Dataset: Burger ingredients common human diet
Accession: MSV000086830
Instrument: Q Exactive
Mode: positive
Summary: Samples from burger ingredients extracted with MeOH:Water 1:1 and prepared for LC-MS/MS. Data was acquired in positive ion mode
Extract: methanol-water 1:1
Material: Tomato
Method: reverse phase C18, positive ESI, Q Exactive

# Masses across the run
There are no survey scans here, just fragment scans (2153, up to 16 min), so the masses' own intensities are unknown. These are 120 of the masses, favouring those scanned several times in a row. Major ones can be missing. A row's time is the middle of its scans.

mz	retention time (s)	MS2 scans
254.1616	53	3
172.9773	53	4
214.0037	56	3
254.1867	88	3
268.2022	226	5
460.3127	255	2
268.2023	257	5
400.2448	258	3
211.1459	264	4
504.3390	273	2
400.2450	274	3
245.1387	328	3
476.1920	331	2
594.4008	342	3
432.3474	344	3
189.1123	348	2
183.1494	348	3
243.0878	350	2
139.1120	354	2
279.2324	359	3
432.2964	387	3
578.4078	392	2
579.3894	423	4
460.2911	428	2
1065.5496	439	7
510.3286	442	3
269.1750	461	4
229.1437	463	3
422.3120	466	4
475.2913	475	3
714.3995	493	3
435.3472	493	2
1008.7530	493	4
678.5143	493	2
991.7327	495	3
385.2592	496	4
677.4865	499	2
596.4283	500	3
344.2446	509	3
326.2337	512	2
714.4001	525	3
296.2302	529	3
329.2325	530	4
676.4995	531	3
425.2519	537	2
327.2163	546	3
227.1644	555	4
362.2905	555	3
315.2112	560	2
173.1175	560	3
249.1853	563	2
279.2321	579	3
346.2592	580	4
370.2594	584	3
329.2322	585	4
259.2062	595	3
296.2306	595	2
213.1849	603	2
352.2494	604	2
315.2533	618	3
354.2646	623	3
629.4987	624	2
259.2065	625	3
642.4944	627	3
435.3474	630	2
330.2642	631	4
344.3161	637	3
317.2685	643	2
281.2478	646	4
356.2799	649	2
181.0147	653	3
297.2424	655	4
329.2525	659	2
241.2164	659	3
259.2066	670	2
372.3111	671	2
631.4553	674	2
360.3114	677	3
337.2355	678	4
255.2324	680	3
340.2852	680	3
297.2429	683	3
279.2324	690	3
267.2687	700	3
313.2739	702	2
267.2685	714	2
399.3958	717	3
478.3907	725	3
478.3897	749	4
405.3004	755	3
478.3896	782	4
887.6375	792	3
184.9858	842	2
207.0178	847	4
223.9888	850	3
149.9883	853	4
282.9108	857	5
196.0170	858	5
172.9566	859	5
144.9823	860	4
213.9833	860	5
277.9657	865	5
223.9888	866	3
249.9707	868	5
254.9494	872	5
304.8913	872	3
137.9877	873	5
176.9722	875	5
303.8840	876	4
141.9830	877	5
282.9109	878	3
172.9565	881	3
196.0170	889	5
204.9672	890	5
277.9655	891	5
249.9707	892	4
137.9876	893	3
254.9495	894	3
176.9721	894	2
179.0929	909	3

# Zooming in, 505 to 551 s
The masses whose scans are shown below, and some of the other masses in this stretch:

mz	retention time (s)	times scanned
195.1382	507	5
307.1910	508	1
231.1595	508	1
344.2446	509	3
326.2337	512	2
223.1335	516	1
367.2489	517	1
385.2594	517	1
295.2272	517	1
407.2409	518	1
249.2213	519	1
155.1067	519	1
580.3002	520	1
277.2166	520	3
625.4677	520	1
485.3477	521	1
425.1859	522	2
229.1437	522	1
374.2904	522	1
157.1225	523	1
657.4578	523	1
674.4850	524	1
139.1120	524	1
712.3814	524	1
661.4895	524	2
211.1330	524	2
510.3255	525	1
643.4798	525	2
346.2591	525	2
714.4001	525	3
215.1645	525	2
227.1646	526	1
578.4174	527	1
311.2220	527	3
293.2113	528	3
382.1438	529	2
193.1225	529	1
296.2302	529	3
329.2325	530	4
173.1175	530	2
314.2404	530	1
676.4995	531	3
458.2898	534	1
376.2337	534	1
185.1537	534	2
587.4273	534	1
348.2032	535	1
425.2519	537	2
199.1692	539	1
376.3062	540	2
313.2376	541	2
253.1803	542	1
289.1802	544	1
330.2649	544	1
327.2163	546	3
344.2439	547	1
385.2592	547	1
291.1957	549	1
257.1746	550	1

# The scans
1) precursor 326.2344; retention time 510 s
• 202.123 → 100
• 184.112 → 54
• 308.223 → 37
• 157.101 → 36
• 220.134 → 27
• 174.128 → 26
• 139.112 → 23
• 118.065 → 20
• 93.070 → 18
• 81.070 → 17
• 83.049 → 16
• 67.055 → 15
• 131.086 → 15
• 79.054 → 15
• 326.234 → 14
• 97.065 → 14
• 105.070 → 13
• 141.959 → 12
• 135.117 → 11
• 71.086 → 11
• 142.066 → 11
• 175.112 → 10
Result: Best ion formula, uncertain: C18H32NO4+. Estimated probability 0.63.
Annotated peaks:
  m/z 67.055 C5H7+
  m/z 71.086 C5H11+
  m/z 79.054 C6H7+
  m/z 81.070 C6H9+
  m/z 83.049 C5H7O+
  m/z 93.070 C7H9+
  m/z 97.065 C6H9O+
  m/z 105.070 C8H9+
  m/z 118.065 C8H8N+
  m/z 131.086 C10H11+
  m/z 135.117 C10H15+ (loss of C8H17NO4)
  m/z 139.112 C9H15O+ (loss of C9H17NO3)
  m/z 142.066 C10H8N+
  m/z 157.101 C12H13+
  m/z 174.128 C12H16N+
  m/z 175.112 C12H15O+
  m/z 308.223 C18H30NO3+ (loss of H2O)
  m/z 326.234 C18H32NO4+ (precursor)

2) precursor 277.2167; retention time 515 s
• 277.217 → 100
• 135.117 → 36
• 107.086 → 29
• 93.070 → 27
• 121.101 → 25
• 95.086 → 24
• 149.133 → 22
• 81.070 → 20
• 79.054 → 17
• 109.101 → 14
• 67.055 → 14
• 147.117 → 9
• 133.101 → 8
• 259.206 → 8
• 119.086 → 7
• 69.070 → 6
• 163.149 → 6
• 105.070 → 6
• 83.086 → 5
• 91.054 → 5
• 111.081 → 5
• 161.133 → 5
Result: The ion is C18H29O2+. Possibly formed in the source. Estimated probability 1.00.
Annotated peaks:
  m/z 67.055 C5H7+
  m/z 69.070 C5H9+
  m/z 79.054 C6H7+ (loss of C12H22O2)
  m/z 81.070 C6H9+ (loss of C12H20O2)
  m/z 83.086 C6H11+ (loss of C12H18O2)
  m/z 91.054 C7H7+ (loss of C11H22O2)
  m/z 93.070 C7H9+ (loss of C11H20O2)
  m/z 95.086 C7H11+ (loss of C11H18O2)
  m/z 105.070 C8H9+ (loss of C10H20O2)
  m/z 107.086 C8H11+ (loss of C10H18O2)
  m/z 109.101 C8H13+ (loss of C10H16O2)
  m/z 111.081 C7H11O+ (loss of C11H18O)
  m/z 119.086 C9H11+ (loss of C9H18O2)
  m/z 133.101 C10H13+ (loss of C8H16O2)
  m/z 135.117 C10H15+ (loss of C8H14O2)
  m/z 147.117 C11H15+ (loss of C7H14O2)
  m/z 149.133 C11H17+ (loss of C7H12O2)
  m/z 161.133 C12H17+ (loss of C6H12O2)
  m/z 163.149 C12H19+ (loss of C6H10O2)
  m/z 259.206 C18H27O+ (loss of H2O)
  m/z 277.217 C18H29O2+ (precursor)

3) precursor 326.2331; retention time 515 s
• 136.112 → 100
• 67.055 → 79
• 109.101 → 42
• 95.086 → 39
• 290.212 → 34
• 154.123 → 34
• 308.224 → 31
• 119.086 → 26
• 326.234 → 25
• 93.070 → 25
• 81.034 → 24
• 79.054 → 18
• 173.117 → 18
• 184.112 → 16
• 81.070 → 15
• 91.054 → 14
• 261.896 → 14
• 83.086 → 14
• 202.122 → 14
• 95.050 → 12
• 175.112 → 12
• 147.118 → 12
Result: Likely formula C18H31NO4 ([M+H]+, ion C18H32NO4+). Estimated probability 0.82.
Annotated peaks:
  m/z 67.055 C5H7+
  m/z 79.054 C6H7+
  m/z 81.034 C5H5O+
  m/z 81.070 C6H9+
  m/z 83.086 C6H11+
  m/z 91.054 C7H7+
  m/z 93.070 C7H9+
  m/z 95.050 C6H7O+
  m/z 95.086 C7H11+
  m/z 109.101 C8H13+
  m/z 119.086 C9H11+
  m/z 136.112 C9H14N+ (loss of C9H18O4)
  m/z 147.118 C11H15+ (loss of C7H17NO4)
  m/z 154.123 C9H16NO+ (loss of C9H16O3)
  m/z 173.117 C9H17O3+ (loss of C9H15NO)
  m/z 175.112 C12H15O+
  m/z 290.212 C18H28NO2+ (loss of 2 H2O)
  m/z 326.234 C18H32NO4+ (precursor)

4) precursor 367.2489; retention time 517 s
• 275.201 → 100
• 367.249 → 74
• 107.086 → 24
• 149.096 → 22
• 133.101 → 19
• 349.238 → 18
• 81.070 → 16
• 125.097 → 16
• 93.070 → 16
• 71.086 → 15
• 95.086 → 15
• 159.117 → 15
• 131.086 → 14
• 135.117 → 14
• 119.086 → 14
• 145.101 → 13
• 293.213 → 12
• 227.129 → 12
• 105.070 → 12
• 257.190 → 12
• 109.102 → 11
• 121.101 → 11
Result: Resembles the [M+H-H2O]+ spectrum of FA 18:2;O3 (m/z 311.2217); the precursor differs by +C3H4O. That gives C21H35O5+. The link is tentative.
Annotated peaks:
  m/z 81.070 C6H9+
  m/z 93.070 C7H9+
  m/z 95.086 C7H11+
  m/z 105.070 C8H9+
  m/z 107.086 C8H11+
  m/z 109.102 C8H13+
  m/z 119.086 C9H11+
  m/z 125.097 C8H13O+
  m/z 131.086 C10H11+
  m/z 133.101 C10H13+
  m/z 135.117 C10H15+
  m/z 145.101 C11H13+
  m/z 149.096 C10H13O+
  m/z 159.117 C12H15+
  m/z 257.190 C18H25O+
  m/z 275.201 C18H27O2+ (loss of C3H8O3)
  m/z 349.238 C21H33O4+ (loss of H2O)
  m/z 367.249 C21H35O5+ (precursor)

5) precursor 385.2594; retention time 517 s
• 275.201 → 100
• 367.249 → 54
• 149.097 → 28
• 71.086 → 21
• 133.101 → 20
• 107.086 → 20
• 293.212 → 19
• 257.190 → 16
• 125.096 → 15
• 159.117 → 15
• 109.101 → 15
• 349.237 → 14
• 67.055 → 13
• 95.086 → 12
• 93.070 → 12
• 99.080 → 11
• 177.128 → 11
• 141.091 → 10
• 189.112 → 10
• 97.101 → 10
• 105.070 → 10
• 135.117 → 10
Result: Tentatively the lipid MG 18:3;O2 (C21H36O6, [M+H]+). Estimated probability 0.67.
Annotated peaks:
  m/z 67.055 C5H7+
  m/z 71.086 C5H11+
  m/z 93.070 C7H9+
  m/z 95.086 C7H11+
  m/z 97.101 C7H13+
  m/z 99.080 C6H11O+
  m/z 105.070 C8H9+
  m/z 107.086 C8H11+
  m/z 109.101 C8H13+
  m/z 125.096 C8H13O+
  m/z 133.101 C10H13+
  m/z 135.117 C10H15+
  m/z 141.091 C8H13O2+
  m/z 149.097 C10H13O+
  m/z 159.117 C12H15+
  m/z 177.128 C12H17O+
  m/z 189.112 C9H17O4+ (loss of C12H20O2)
  m/z 257.190 C18H25O+
  m/z 275.201 C18H27O2+
  m/z 293.212 C18H29O3+ (loss of C3H8O3)
  m/z 349.237 C21H33O4+ (loss of 2 H2O)
  m/z 367.249 C21H35O5+ (loss of H2O)

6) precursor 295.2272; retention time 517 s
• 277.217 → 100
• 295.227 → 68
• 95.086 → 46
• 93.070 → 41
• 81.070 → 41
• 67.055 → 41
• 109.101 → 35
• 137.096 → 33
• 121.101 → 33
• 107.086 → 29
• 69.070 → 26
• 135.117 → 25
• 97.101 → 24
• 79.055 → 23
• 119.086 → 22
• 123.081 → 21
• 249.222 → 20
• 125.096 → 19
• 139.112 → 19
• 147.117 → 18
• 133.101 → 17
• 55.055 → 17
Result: The ion is C18H31O3+. Estimated probability 1.00.
Annotated peaks:
  m/z 55.055 C4H7+
  m/z 67.055 C5H7+
  m/z 69.070 C5H9+
  m/z 79.055 C6H7+
  m/z 81.070 C6H9+
  m/z 93.070 C7H9+
  m/z 95.086 C7H11+
  m/z 97.101 C7H13+ (loss of C11H18O3)
  m/z 107.086 C8H11+ (loss of C10H20O3)
  m/z 109.101 C8H13+ (loss of C10H18O3)
  m/z 119.086 C9H11+ (loss of C9H20O3)
  m/z 123.081 C8H11O+ (loss of C10H20O2)
  m/z 125.096 C8H13O+ (loss of C10H18O2)
  m/z 133.101 C10H13+ (loss of C8H18O3)
  m/z 135.117 C10H15+ (loss of C8H16O3)
  m/z 137.096 C9H13O+ (loss of C9H18O2)
  m/z 139.112 C9H15O+ (loss of C9H16O2)
  m/z 147.117 C11H15+ (loss of C7H16O3)
  m/z 249.222 C17H29O+ (loss of CH2O2)
  m/z 277.217 C18H29O2+ (loss of H2O)
  m/z 295.227 C18H31O3+ (precursor)

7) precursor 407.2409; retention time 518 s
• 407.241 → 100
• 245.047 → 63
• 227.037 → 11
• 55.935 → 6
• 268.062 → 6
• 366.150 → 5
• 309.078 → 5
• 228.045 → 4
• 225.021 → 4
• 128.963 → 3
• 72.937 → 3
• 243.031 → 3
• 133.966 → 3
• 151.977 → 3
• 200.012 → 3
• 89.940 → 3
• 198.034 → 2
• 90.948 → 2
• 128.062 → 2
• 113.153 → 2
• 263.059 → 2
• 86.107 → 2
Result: Comes out with scan 5, and the two masses fit one molecule, C21H36O6, as [M+H]+ there and [M+Na]+ here. That would make the ion C21H36NaO6+.

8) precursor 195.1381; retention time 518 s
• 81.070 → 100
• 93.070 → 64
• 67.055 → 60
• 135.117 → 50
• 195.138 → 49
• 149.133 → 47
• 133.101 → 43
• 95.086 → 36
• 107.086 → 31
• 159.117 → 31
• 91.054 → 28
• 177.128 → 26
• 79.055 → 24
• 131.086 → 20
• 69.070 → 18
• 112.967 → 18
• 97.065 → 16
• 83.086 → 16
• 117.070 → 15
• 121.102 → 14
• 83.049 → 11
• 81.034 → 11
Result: The ion is C12H19O2+. Estimated probability 1.00.
Annotated peaks:
  m/z 67.055 C5H7+ (loss of C7H12O2)
  m/z 69.070 C5H9+ (loss of C7H10O2)
  m/z 79.055 C6H7+ (loss of C6H12O2)
  m/z 81.034 C5H5O+ (loss of C7H14O)
  m/z 81.070 C6H9+ (loss of C6H10O2)
  m/z 83.049 C5H7O+ (loss of C7H12O)
  m/z 83.086 C6H11+ (loss of C6H8O2)
  m/z 91.054 C7H7+ (loss of C5H12O2)
  m/z 93.070 C7H9+ (loss of C5H10O2)
  m/z 95.086 C7H11+ (loss of C5H8O2)
  m/z 97.065 C6H9O+ (loss of C6H10O)
  m/z 107.086 C8H11+ (loss of C4H8O2)
  m/z 117.070 C9H9+
  m/z 131.086 C10H11+
  m/z 133.101 C10H13+ (loss of C2H6O2)
  m/z 135.117 C10H15+ (loss of C2H4O2)
  m/z 149.133 C11H17+ (loss of CH2O2)
  m/z 159.117 C12H15+ (loss of 2 H2O)
  m/z 177.128 C12H17O+ (loss of H2O)
  m/z 195.138 C12H19O2+ (precursor)

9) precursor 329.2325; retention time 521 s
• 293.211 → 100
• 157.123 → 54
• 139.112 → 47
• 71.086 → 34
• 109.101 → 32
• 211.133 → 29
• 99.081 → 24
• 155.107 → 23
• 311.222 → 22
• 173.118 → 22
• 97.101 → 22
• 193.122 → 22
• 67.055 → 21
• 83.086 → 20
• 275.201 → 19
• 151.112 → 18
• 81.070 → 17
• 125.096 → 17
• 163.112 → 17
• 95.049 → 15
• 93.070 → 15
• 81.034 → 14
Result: The ion is C18H33O5+. Estimated probability 1.00.
Annotated peaks:
  m/z 67.055 C5H7+
  m/z 71.086 C5H11+
  m/z 81.034 C5H5O+
  m/z 81.070 C6H9+
  m/z 83.086 C6H11+
  m/z 93.070 C7H9+
  m/z 95.049 C6H7O+
  m/z 97.101 C7H13+
  m/z 99.081 C6H11O+
  m/z 109.101 C8H13+
  m/z 125.096 C8H13O+
  m/z 139.112 C9H15O+ (loss of C9H18O4)
  m/z 151.112 C10H15O+ (loss of C8H18O4)
  m/z 155.107 C9H15O2+ (loss of C9H18O3)
  m/z 157.123 C9H17O2+ (loss of C9H16O3)
  m/z 163.112 C11H15O+
  m/z 173.118 C9H17O3+ (loss of C9H16O2)
  m/z 211.133 C12H19O3+ (loss of C6H14O2)
  m/z 275.201 C18H27O2+ (loss of 3 H2O)
  m/z 293.211 C18H29O3+ (loss of 2 H2O)
  m/z 311.222 C18H31O4+ (loss of H2O)

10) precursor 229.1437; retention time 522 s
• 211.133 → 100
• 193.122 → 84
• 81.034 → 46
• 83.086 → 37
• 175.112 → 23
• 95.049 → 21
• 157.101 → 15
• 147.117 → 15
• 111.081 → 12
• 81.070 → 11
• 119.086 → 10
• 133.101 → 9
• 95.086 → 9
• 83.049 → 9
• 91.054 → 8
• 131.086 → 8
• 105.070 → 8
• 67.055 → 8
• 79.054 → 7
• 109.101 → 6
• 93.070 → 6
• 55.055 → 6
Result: Likely formula C12H20O4 ([M+H]+, ion C12H21O4+). Estimated probability 0.98.
Annotated peaks:
  m/z 55.055 C4H7+ (loss of C8H14O4)
  m/z 67.055 C5H7+ (loss of C7H14O4)
  m/z 79.054 C6H7+ (loss of C6H14O4)
  m/z 81.034 C5H5O+ (loss of C7H16O3)
  m/z 81.070 C6H9+ (loss of C6H12O4)
  m/z 83.049 C5H7O+ (loss of C7H14O3)
  m/z 83.086 C6H11+ (loss of C6H10O4)
  m/z 91.054 C7H7+
  m/z 93.070 C7H9+ (loss of C5H12O4)
  m/z 95.049 C6H7O+ (loss of C6H14O3)
  m/z 95.086 C7H11+ (loss of C5H10O4)
  m/z 105.070 C8H9+
  m/z 109.101 C8H13+ (loss of C4H8O4)
  m/z 111.081 C7H11O+ (loss of C5H10O3)
  m/z 119.086 C9H11+
  m/z 131.086 C10H11+
  m/z 133.101 C10H13+
  m/z 147.117 C11H15+
  m/z 157.101 C12H13+
  m/z 175.112 C12H15O+ (loss of 3 H2O)
  m/z 193.122 C12H17O2+ (loss of 2 H2O)
  m/z 211.133 C12H19O3+ (loss of H2O)
Structure candidates for C12H20O4 [M+H]+, most likely first:
  9,12-Dioxo-dodecanoic acid, O=CCCC(=O)CCCCCCCC(=O)O: 18%
  7-(3-hydroxy-6-oxabicyclo[3.1.0]hexan-2-yl)heptanoic acid, O=C(O)CCCCCCC1C(O)CC2OC21: 4%
  not listed: 78%

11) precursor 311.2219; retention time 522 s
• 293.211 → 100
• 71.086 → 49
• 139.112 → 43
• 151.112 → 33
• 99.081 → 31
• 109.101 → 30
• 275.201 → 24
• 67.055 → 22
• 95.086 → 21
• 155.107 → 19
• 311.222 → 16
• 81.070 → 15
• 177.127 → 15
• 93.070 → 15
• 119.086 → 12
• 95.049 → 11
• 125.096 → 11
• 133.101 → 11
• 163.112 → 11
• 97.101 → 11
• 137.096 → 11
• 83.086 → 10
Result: The ion is C18H31O4+. Estimated probability 1.00.
Annotated peaks:
  m/z 67.055 C5H7+
  m/z 71.086 C5H11+
  m/z 81.070 C6H9+
  m/z 83.086 C6H11+
  m/z 93.070 C7H9+
  m/z 95.049 C6H7O+
  m/z 95.086 C7H11+
  m/z 97.101 C7H13+
  m/z 99.081 C6H11O+
  m/z 109.101 C8H13+
  m/z 119.086 C9H11+ (loss of C9H20O4)
  m/z 125.096 C8H13O+ (loss of C10H18O3)
  m/z 133.101 C10H13+ (loss of C8H18O4)
  m/z 137.096 C9H13O+ (loss of C9H18O3)
  m/z 139.112 C9H15O+ (loss of C9H16O3)
  m/z 151.112 C10H15O+ (loss of C8H16O3)
  m/z 155.107 C9H15O2+ (loss of C9H16O2)
  m/z 163.112 C11H15O+ (loss of C7H16O3)
  m/z 177.127 C12H17O+ (loss of C6H14O3)
  m/z 275.201 C18H27O2+ (loss of 2 H2O)
  m/z 293.211 C18H29O3+ (loss of H2O)
  m/z 311.222 C18H31O4+ (precursor)

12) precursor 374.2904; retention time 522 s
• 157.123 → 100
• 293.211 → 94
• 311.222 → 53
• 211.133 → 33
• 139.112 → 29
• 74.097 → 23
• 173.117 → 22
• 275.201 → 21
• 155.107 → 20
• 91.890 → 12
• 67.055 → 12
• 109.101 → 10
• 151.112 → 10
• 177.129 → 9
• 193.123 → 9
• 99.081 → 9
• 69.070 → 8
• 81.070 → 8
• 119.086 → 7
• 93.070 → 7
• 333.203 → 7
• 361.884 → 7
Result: The ion is C20H40NO5+. Estimated probability 0.95. Class: Fatty Acyls.
Annotated peaks:
  m/z 67.055 C5H7+
  m/z 69.070 C5H9+
  m/z 81.070 C6H9+
  m/z 93.070 C7H9+
  m/z 99.081 C6H11O+
  m/z 109.101 C8H13+
  m/z 119.086 C9H11+
  m/z 139.112 C9H15O+
  m/z 151.112 C10H15O+
  m/z 155.107 C9H15O2+
  m/z 157.123 C9H17O2+
  m/z 173.117 C9H17O3+
  m/z 193.123 C12H17O2+
  m/z 275.201 C18H27O2+
  m/z 293.211 C18H29O3+
  m/z 311.222 C18H31O4+

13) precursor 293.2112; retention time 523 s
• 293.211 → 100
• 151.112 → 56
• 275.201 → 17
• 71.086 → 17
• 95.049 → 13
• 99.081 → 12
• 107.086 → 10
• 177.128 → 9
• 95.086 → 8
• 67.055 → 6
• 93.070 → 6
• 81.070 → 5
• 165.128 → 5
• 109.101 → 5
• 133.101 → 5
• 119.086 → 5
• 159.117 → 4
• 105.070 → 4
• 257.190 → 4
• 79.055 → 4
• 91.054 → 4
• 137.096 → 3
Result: The ion is C18H29O3+. Possibly formed in the source. Estimated probability 1.00.
Annotated peaks:
  m/z 67.055 C5H7+
  m/z 71.086 C5H11+
  m/z 79.055 C6H7+
  m/z 81.070 C6H9+
  m/z 91.054 C7H7+
  m/z 93.070 C7H9+
  m/z 95.049 C6H7O+ (loss of C12H22O2)
  m/z 95.086 C7H11+ (loss of C11H18O3)
  m/z 99.081 C6H11O+ (loss of C12H18O2)
  m/z 105.070 C8H9+ (loss of C10H20O3)
  m/z 107.086 C8H11+ (loss of C10H18O3)
  m/z 109.101 C8H13+ (loss of C10H16O3)
  m/z 119.086 C9H11+ (loss of C9H18O3)
  m/z 133.101 C10H13+ (loss of C8H16O3)
  m/z 137.096 C9H13O+ (loss of C9H16O2)
  m/z 151.112 C10H15O+ (loss of C8H14O2)
  m/z 159.117 C12H15+ (loss of C6H14O3)
  m/z 165.128 C11H17O+ (loss of C7H12O2)
  m/z 177.128 C12H17O+ (loss of C6H12O2)
  m/z 257.190 C18H25O+ (loss of 2 H2O)
  m/z 275.201 C18H27O2+ (loss of H2O)
  m/z 293.211 C18H29O3+ (precursor)

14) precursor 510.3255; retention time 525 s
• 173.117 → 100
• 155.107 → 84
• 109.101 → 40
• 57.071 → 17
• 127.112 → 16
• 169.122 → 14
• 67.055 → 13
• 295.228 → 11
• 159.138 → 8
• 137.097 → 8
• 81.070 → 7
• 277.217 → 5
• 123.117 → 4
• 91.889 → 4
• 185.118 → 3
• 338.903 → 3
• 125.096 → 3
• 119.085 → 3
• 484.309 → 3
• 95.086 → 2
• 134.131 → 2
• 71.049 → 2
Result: Likely formula C24H44O10 ([M+NH4]+, ion C24H48NO10+). Estimated probability 0.97.
Annotated peaks:
  m/z 57.071 C4H9+
  m/z 67.055 C5H7+
  m/z 81.070 C6H9+
  m/z 109.101 C8H13+
  m/z 123.117 C9H15+
  m/z 127.112 C8H15O+
  m/z 137.097 C9H13O+
  m/z 155.107 C9H15O2+
  m/z 159.138 C9H19O2+
  m/z 169.122 C10H17O2+
  m/z 173.117 C9H17O3+
  m/z 277.217 C18H29O2+

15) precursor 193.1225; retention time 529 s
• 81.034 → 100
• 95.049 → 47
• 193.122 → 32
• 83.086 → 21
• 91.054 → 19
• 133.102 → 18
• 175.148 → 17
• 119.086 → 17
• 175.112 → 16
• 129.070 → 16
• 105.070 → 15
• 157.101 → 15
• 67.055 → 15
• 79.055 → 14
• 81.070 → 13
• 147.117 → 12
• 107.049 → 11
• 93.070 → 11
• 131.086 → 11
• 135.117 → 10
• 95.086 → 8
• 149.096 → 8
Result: The ion is C12H17O2+. Estimated probability 1.00.
Annotated peaks:
  m/z 67.055 C5H7+ (loss of C7H10O2)
  m/z 79.055 C6H7+ (loss of C6H10O2)
  m/z 81.034 C5H5O+ (loss of C7H12O)
  m/z 81.070 C6H9+ (loss of C6H8O2)
  m/z 83.086 C6H11+ (loss of C6H6O2)
  m/z 91.054 C7H7+ (loss of C5H10O2)
  m/z 93.070 C7H9+ (loss of C5H8O2)
  m/z 95.049 C6H7O+ (loss of C6H10O)
  m/z 95.086 C7H11+ (loss of C5H6O2)
  m/z 105.070 C8H9+ (loss of C4H8O2)
  m/z 107.049 C7H7O+ (loss of C5H10O)
  m/z 119.086 C9H11+ (loss of C3H6O2)
  m/z 129.070 C10H9+
  m/z 131.086 C10H11+ (loss of C2H6O2)
  m/z 133.102 C10H13+ (loss of C2H4O2)
  m/z 135.117 C10H15+ (loss of C2H2O2)
  m/z 147.117 C11H15+ (loss of CH2O2)
  m/z 149.096 C10H13O+ (loss of C2H4O)
  m/z 157.101 C12H13+ (loss of 2 H2O)
  m/z 175.112 C12H15O+ (loss of H2O)
  m/z 193.122 C12H17O2+ (precursor)

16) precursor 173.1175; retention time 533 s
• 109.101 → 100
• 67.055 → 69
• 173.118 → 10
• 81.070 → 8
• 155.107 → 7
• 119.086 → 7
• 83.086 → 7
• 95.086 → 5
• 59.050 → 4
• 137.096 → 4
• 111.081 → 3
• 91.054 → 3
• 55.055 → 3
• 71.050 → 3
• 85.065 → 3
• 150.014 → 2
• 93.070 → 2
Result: The ion is C9H17O3+. Estimated probability 1.00.
Annotated peaks:
  m/z 59.050 C3H7O+ (loss of C6H10O2)
  m/z 67.055 C5H7+ (loss of C4H10O3)
  m/z 81.070 C6H9+ (loss of C3H8O3)
  m/z 83.086 C6H11+ (loss of C3H6O3)
  m/z 95.086 C7H11+ (loss of C2H6O3)
  m/z 109.101 C8H13+ (loss of CH2O2 + H2O)
  m/z 119.086 C9H11+ (loss of 3 H2O)
  m/z 155.107 C9H15O2+ (loss of H2O)
  m/z 173.118 C9H17O3+ (precursor)

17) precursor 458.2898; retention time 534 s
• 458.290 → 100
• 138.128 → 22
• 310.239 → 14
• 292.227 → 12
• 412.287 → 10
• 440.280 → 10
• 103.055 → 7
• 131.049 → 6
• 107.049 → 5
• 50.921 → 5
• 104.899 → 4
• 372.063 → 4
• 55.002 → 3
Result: The ion is C27H40NO5+. Estimated probability 0.99.
Annotated peaks:
  m/z 103.055 C8H7+
  m/z 107.049 C7H7O+
  m/z 131.049 C9H7O+
  m/z 138.128 C9H16N+
  m/z 292.227 C18H30NO2+ (loss of C9H10O3)
  m/z 310.239 C18H32NO3+ (loss of C9H8O2)
  m/z 440.280 C27H38NO4+ (loss of H2O)
  m/z 458.290 C27H40NO5+ (precursor)

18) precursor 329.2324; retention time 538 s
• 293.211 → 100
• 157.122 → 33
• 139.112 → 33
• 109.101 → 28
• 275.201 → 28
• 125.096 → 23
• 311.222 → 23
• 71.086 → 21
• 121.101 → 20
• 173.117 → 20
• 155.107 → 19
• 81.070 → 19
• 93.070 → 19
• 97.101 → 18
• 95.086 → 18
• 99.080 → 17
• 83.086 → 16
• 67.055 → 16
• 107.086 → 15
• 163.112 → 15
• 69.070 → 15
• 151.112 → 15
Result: The ion is C18H33O5+. Estimated probability 1.00.
Annotated peaks:
  m/z 67.055 C5H7+
  m/z 69.070 C5H9+
  m/z 71.086 C5H11+
  m/z 81.070 C6H9+
  m/z 83.086 C6H11+
  m/z 93.070 C7H9+
  m/z 95.086 C7H11+
  m/z 97.101 C7H13+
  m/z 99.080 C6H11O+
  m/z 107.086 C8H11+
  m/z 109.101 C8H13+
  m/z 125.096 C8H13O+
  m/z 139.112 C9H15O+ (loss of C9H18O4)
  m/z 151.112 C10H15O+ (loss of C8H18O4)
  m/z 155.107 C9H15O2+ (loss of C9H18O3)
  m/z 157.122 C9H17O2+ (loss of C9H16O3)
  m/z 163.112 C11H15O+
  m/z 173.117 C9H17O3+ (loss of C9H16O2)
  m/z 275.201 C18H27O2+ (loss of 3 H2O)
  m/z 293.211 C18H29O3+ (loss of 2 H2O)
  m/z 311.222 C18H31O4+ (loss of H2O)

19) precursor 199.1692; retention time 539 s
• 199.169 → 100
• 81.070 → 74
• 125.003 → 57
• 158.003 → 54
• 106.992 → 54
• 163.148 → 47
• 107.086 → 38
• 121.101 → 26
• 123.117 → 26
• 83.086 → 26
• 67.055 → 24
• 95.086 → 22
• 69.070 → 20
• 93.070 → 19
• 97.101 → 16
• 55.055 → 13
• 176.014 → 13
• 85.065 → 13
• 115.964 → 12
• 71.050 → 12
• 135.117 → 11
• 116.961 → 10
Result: The ion is C12H23O2+. Estimated probability 1.00.
Annotated peaks:
  m/z 55.055 C4H7+ (loss of C8H16O2)
  m/z 67.055 C5H7+ (loss of C7H16O2)
  m/z 69.070 C5H9+ (loss of C7H14O2)
  m/z 71.050 C4H7O+ (loss of C8H16O)
  m/z 81.070 C6H9+ (loss of C6H14O2)
  m/z 83.086 C6H11+ (loss of C6H12O2)
  m/z 85.065 C5H9O+ (loss of C7H14O)
  m/z 93.070 C7H9+
  m/z 95.086 C7H11+ (loss of C5H12O2)
  m/z 97.101 C7H13+ (loss of C5H10O2)
  m/z 107.086 C8H11+
  m/z 123.117 C9H15+ (loss of C3H8O2)
  m/z 135.117 C10H15+
  m/z 163.148 C12H19+ (loss of 2 H2O)
  m/z 199.169 C12H23O2+ (precursor)

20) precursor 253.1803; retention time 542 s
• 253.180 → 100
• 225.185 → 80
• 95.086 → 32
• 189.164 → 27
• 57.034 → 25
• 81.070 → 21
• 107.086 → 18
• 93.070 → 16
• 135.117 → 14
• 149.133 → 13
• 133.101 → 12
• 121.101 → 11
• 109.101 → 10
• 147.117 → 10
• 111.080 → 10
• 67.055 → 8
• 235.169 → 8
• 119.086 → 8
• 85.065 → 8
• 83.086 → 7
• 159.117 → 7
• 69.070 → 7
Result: The ion is C15H25O3+. Estimated probability 1.00.
Annotated peaks:
  m/z 57.034 C3H5O+ (loss of C12H20O2)
  m/z 67.055 C5H7+ (loss of C10H18O3)
  m/z 69.070 C5H9+ (loss of C10H16O3)
  m/z 81.070 C6H9+ (loss of C9H16O3)
  m/z 83.086 C6H11+ (loss of C9H14O3)
  m/z 85.065 C5H9O+ (loss of C10H16O2)
  m/z 93.070 C7H9+ (loss of C8H16O3)
  m/z 95.086 C7H11+ (loss of C8H14O3)
  m/z 107.086 C8H11+ (loss of C7H14O3)
  m/z 109.101 C8H13+ (loss of C7H12O3)
  m/z 111.080 C7H11O+ (loss of C8H14O2)
  m/z 119.086 C9H11+ (loss of C6H14O3)
  m/z 133.101 C10H13+ (loss of C5H12O3)
  m/z 135.117 C10H15+ (loss of C5H10O3)
  m/z 147.117 C11H15+ (loss of C4H10O3)
  m/z 149.133 C11H17+ (loss of C4H8O3)
  m/z 159.117 C12H15+
  m/z 189.164 C14H21+ (loss of CH2O2 + H2O)
  m/z 225.185 C14H25O2+ (loss of CO)
  m/z 235.169 C15H23O2+ (loss of H2O)
  m/z 253.180 C15H25O3+ (precursor)

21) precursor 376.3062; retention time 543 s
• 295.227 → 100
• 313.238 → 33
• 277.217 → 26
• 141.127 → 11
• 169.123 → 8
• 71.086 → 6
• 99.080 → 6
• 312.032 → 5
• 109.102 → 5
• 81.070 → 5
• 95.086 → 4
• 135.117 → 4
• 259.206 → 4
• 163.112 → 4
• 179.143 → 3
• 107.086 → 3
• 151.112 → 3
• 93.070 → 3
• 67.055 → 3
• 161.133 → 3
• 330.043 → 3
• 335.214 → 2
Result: Likely formula C20H38O5 ([M+NH4]+, ion C20H42NO5+). Estimated probability 0.97. Class: Fatty Acyls.
Annotated peaks:
  m/z 71.086 C5H11+
  m/z 81.070 C6H9+
  m/z 95.086 C7H11+
  m/z 99.080 C6H11O+
  m/z 109.102 C8H13+
  m/z 135.117 C10H15+
  m/z 141.127 C9H17O+
  m/z 169.123 C10H17O2+
  m/z 259.206 C18H27O+
  m/z 277.217 C18H29O2+
  m/z 295.227 C18H31O3+
  m/z 313.238 C18H33O4+

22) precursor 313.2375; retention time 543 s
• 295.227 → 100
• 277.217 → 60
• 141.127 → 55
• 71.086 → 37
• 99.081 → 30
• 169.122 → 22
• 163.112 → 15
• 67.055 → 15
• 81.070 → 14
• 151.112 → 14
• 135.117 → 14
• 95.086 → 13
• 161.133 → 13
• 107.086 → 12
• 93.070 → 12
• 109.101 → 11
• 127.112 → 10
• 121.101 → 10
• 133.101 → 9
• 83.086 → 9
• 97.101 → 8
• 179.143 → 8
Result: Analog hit: FA 18:2;O | [M+H]+ | delta +15.9949 | +O. Formula C18H32O4, [M+H]+. The link is tentative.
Annotated peaks:
  m/z 67.055 C5H7+
  m/z 71.086 C5H11+
  m/z 81.070 C6H9+
  m/z 83.086 C6H11+
  m/z 93.070 C7H9+
  m/z 95.086 C7H11+
  m/z 97.101 C7H13+
  m/z 99.081 C6H11O+
  m/z 107.086 C8H11+
  m/z 109.101 C8H13+
  m/z 127.112 C8H15O+ (loss of C10H18O3)
  m/z 133.101 C10H13+
  m/z 135.117 C10H15+ (loss of C8H18O4)
  m/z 151.112 C10H15O+ (loss of C8H18O3)
  m/z 161.133 C12H17+
  m/z 163.112 C11H15O+
  m/z 169.122 C10H17O2+ (loss of C8H16O2)
  m/z 179.143 C12H19O+ (loss of C6H14O3)
  m/z 277.217 C18H29O2+ (loss of 2 H2O)
  m/z 295.227 C18H31O3+ (loss of H2O)

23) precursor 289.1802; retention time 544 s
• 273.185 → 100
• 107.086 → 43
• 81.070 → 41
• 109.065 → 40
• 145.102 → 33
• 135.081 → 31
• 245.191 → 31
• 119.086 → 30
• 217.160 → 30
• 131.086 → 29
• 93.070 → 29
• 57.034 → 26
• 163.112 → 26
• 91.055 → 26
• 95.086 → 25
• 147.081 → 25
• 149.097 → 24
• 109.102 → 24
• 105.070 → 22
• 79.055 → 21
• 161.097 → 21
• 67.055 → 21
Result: The ion is C18H25O3+. Estimated probability 0.99.
Annotated peaks:
  m/z 57.034 C3H5O+
  m/z 67.055 C5H7+
  m/z 79.055 C6H7+
  m/z 81.070 C6H9+
  m/z 91.055 C7H7+ (loss of C11H18O3)
  m/z 93.070 C7H9+ (loss of C11H16O3)
  m/z 95.086 C7H11+ (loss of C11H14O3)
  m/z 105.070 C8H9+ (loss of C10H16O3)
  m/z 107.086 C8H11+ (loss of C10H14O3)
  m/z 109.065 C7H9O+ (loss of C11H16O2)
  m/z 109.102 C8H13+ (loss of C10H12O3)
  m/z 119.086 C9H11+ (loss of C9H14O3)
  m/z 131.086 C10H11+ (loss of C8H14O3)
  m/z 135.081 C9H11O+ (loss of C9H14O2)
  m/z 145.102 C11H13+ (loss of C7H12O3)
  m/z 147.081 C10H11O+ (loss of C8H14O2)
  m/z 149.097 C10H13O+ (loss of C8H12O2)
  m/z 161.097 C11H13O+ (loss of C7H12O2)
  m/z 163.112 C11H15O+ (loss of C7H10O2)
  m/z 217.160 C15H21O+ (loss of C3H4O2)
  m/z 245.191 C17H25O+ (loss of CO2)

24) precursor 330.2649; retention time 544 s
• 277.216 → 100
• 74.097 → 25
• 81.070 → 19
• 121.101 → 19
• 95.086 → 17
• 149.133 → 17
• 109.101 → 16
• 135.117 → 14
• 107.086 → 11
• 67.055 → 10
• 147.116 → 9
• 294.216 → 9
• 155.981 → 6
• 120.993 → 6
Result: The ion is C18H36NO4+. Estimated probability 0.97.
Annotated peaks:
  m/z 67.055 C5H7+
  m/z 81.070 C6H9+
  m/z 95.086 C7H11+
  m/z 107.086 C8H11+
  m/z 109.101 C8H13+
  m/z 135.117 C10H15+
  m/z 147.116 C11H15+
  m/z 149.133 C11H17+
  m/z 277.216 C18H29O2+ (loss of 2 H2O + NH3)

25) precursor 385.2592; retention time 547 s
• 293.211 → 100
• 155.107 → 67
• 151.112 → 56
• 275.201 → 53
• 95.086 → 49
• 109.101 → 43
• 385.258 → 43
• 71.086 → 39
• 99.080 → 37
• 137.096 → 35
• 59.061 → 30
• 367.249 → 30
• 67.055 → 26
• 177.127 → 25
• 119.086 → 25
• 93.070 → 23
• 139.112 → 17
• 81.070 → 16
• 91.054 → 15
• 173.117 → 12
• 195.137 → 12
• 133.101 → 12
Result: The ion is C21H37O6+. Estimated probability 0.92.
Annotated peaks:
  m/z 67.055 C5H7+
  m/z 71.086 C5H11+
  m/z 81.070 C6H9+
  m/z 91.054 C7H7+
  m/z 93.070 C7H9+
  m/z 95.086 C7H11+
  m/z 99.080 C6H11O+
  m/z 109.101 C8H13+
  m/z 119.086 C9H11+
  m/z 133.101 C10H13+
  m/z 137.096 C9H13O+
  m/z 139.112 C9H15O+
  m/z 151.112 C10H15O+
  m/z 155.107 C9H15O2+
  m/z 173.117 C9H17O3+
  m/z 177.127 C12H17O+
  m/z 195.137 C12H19O2+ (loss of C9H18O4)
  m/z 275.201 C18H27O2+
  m/z 293.211 C18H29O3+ (loss of C3H8O3)
  m/z 367.249 C21H35O5+ (loss of H2O)
  m/z 385.258 C21H37O6+ (precursor)

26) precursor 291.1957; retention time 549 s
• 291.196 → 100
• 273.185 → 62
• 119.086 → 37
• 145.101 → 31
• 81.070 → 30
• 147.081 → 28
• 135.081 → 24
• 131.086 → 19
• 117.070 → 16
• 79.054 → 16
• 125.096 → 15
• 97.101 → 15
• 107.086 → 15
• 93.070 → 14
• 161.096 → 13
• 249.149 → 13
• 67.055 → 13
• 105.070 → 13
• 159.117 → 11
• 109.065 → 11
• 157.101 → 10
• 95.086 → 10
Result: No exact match. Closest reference: FA 18:2;O3 ([M+H-2H2O]+ 293.2111), shifted by -2.0157 (-H2). Ion formula C18H27O3+. The link is tentative.
Annotated peaks:
  m/z 67.055 C5H7+
  m/z 79.054 C6H7+
  m/z 81.070 C6H9+
  m/z 93.070 C7H9+ (loss of C11H18O3)
  m/z 95.086 C7H11+ (loss of C11H16O3)
  m/z 97.101 C7H13+ (loss of C11H14O3)
  m/z 105.070 C8H9+ (loss of C10H18O3)
  m/z 107.086 C8H11+ (loss of C10H16O3)
  m/z 109.065 C7H9O+ (loss of C11H18O2)
  m/z 117.070 C9H9+ (loss of C9H18O3)
  m/z 119.086 C9H11+ (loss of C9H16O3)
  m/z 125.096 C8H13O+ (loss of C10H14O2)
  m/z 131.086 C10H11+ (loss of C8H16O3)
  m/z 135.081 C9H11O+ (loss of C9H16O2)
  m/z 145.101 C11H13+ (loss of C7H14O3)
  m/z 147.081 C10H11O+ (loss of C8H16O2)
  m/z 157.101 C12H13+ (loss of C6H14O3)
  m/z 159.117 C12H15+ (loss of C6H12O3)
  m/z 161.096 C11H13O+ (loss of C7H14O2)
  m/z 273.185 C18H25O2+ (loss of H2O)
  m/z 291.196 C18H27O3+ (precursor)

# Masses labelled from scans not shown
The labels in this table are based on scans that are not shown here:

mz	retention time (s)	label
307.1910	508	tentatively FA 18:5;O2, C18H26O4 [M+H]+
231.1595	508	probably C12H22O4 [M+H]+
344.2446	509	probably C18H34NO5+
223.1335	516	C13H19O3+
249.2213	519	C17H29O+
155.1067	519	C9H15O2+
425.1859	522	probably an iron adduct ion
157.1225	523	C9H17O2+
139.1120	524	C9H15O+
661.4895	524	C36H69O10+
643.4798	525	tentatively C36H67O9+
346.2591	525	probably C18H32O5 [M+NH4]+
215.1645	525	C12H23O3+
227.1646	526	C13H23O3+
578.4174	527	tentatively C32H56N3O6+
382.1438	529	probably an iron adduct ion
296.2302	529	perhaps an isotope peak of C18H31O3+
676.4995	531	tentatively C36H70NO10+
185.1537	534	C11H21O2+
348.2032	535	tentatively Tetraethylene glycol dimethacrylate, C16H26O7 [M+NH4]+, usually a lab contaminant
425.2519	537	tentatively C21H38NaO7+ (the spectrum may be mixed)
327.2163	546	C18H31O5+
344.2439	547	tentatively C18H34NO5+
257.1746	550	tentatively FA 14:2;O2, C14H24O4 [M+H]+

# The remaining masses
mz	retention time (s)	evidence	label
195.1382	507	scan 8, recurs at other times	C12H19O2+ (perhaps background, or a peak's tail)
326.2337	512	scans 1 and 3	probably C18H31NO4 [M+H]+
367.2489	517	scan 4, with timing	probably [M+H-H2O]+ of the molecule that gives 385.2594 (tentatively MG 18:3;O2)
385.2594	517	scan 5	tentatively MG 18:3;O2, C21H36O6 [M+H]+
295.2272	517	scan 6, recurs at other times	C18H31O3+ (perhaps background, or a peak's tail)
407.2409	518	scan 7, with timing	probably [M+Na]+ of the molecule that gives 385.2594 (tentatively MG 18:3;O2)
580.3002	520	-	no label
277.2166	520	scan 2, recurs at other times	C18H29O2+ (perhaps background, or a peak's tail)
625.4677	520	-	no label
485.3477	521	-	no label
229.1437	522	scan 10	probably C12H20O4 [M+H]+
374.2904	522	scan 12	C20H40NO5+
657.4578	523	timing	probably [2M+H]+ of the molecule that gives 346.2591 (C18H32O5)
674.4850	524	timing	probably [2M+NH4]+ of the molecule that gives 346.2591 (C18H32O5)
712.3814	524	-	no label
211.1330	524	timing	probably [M+H-H2O]+ of the molecule that gives 229.1437 (C12H20O4)
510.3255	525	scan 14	probably C24H44O10 [M+NH4]+
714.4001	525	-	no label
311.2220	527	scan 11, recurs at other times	C18H31O4+ (perhaps background, or a peak's tail)
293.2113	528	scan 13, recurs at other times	C18H29O3+ (perhaps background, or a peak's tail)
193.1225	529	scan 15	C12H17O2+
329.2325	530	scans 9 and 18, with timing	probably [M+H]+ of the molecule that gives 346.2591 (C18H32O5)
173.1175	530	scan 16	C9H17O3+
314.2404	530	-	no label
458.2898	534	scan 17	C27H40NO5+
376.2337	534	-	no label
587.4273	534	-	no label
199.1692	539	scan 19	C12H23O2+
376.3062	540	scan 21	probably C20H38O5 [M+NH4]+
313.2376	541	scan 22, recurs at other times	probably C18H32O4 [M+H]+ (perhaps background, or a peak's tail)
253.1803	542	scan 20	C15H25O3+
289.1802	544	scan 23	C18H25O3+
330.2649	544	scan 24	C18H36NO4+
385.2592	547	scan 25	C21H37O6+
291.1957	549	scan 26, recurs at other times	C18H27O3+ (perhaps background, or a peak's tail)

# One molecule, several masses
- At 517 s, 3 masses probably come from one molecule, tentatively MG 18:3;O2 (C21H36O6): 385.2594 [M+H]+, 407.2409 [M+Na]+ and 367.2489 [M+H-H2O]+.
- At 522 s, 2 masses probably come from one molecule, C12H20O4: 229.1437 [M+H]+ and 211.1330 [M+H-H2O]+.
- At 525 s, 4 masses probably come from one molecule, C18H32O5: 346.2591 [M+NH4]+, 329.2325 [M+H]+, 657.4578 [2M+H]+ and 674.4850 [2M+NH4]+.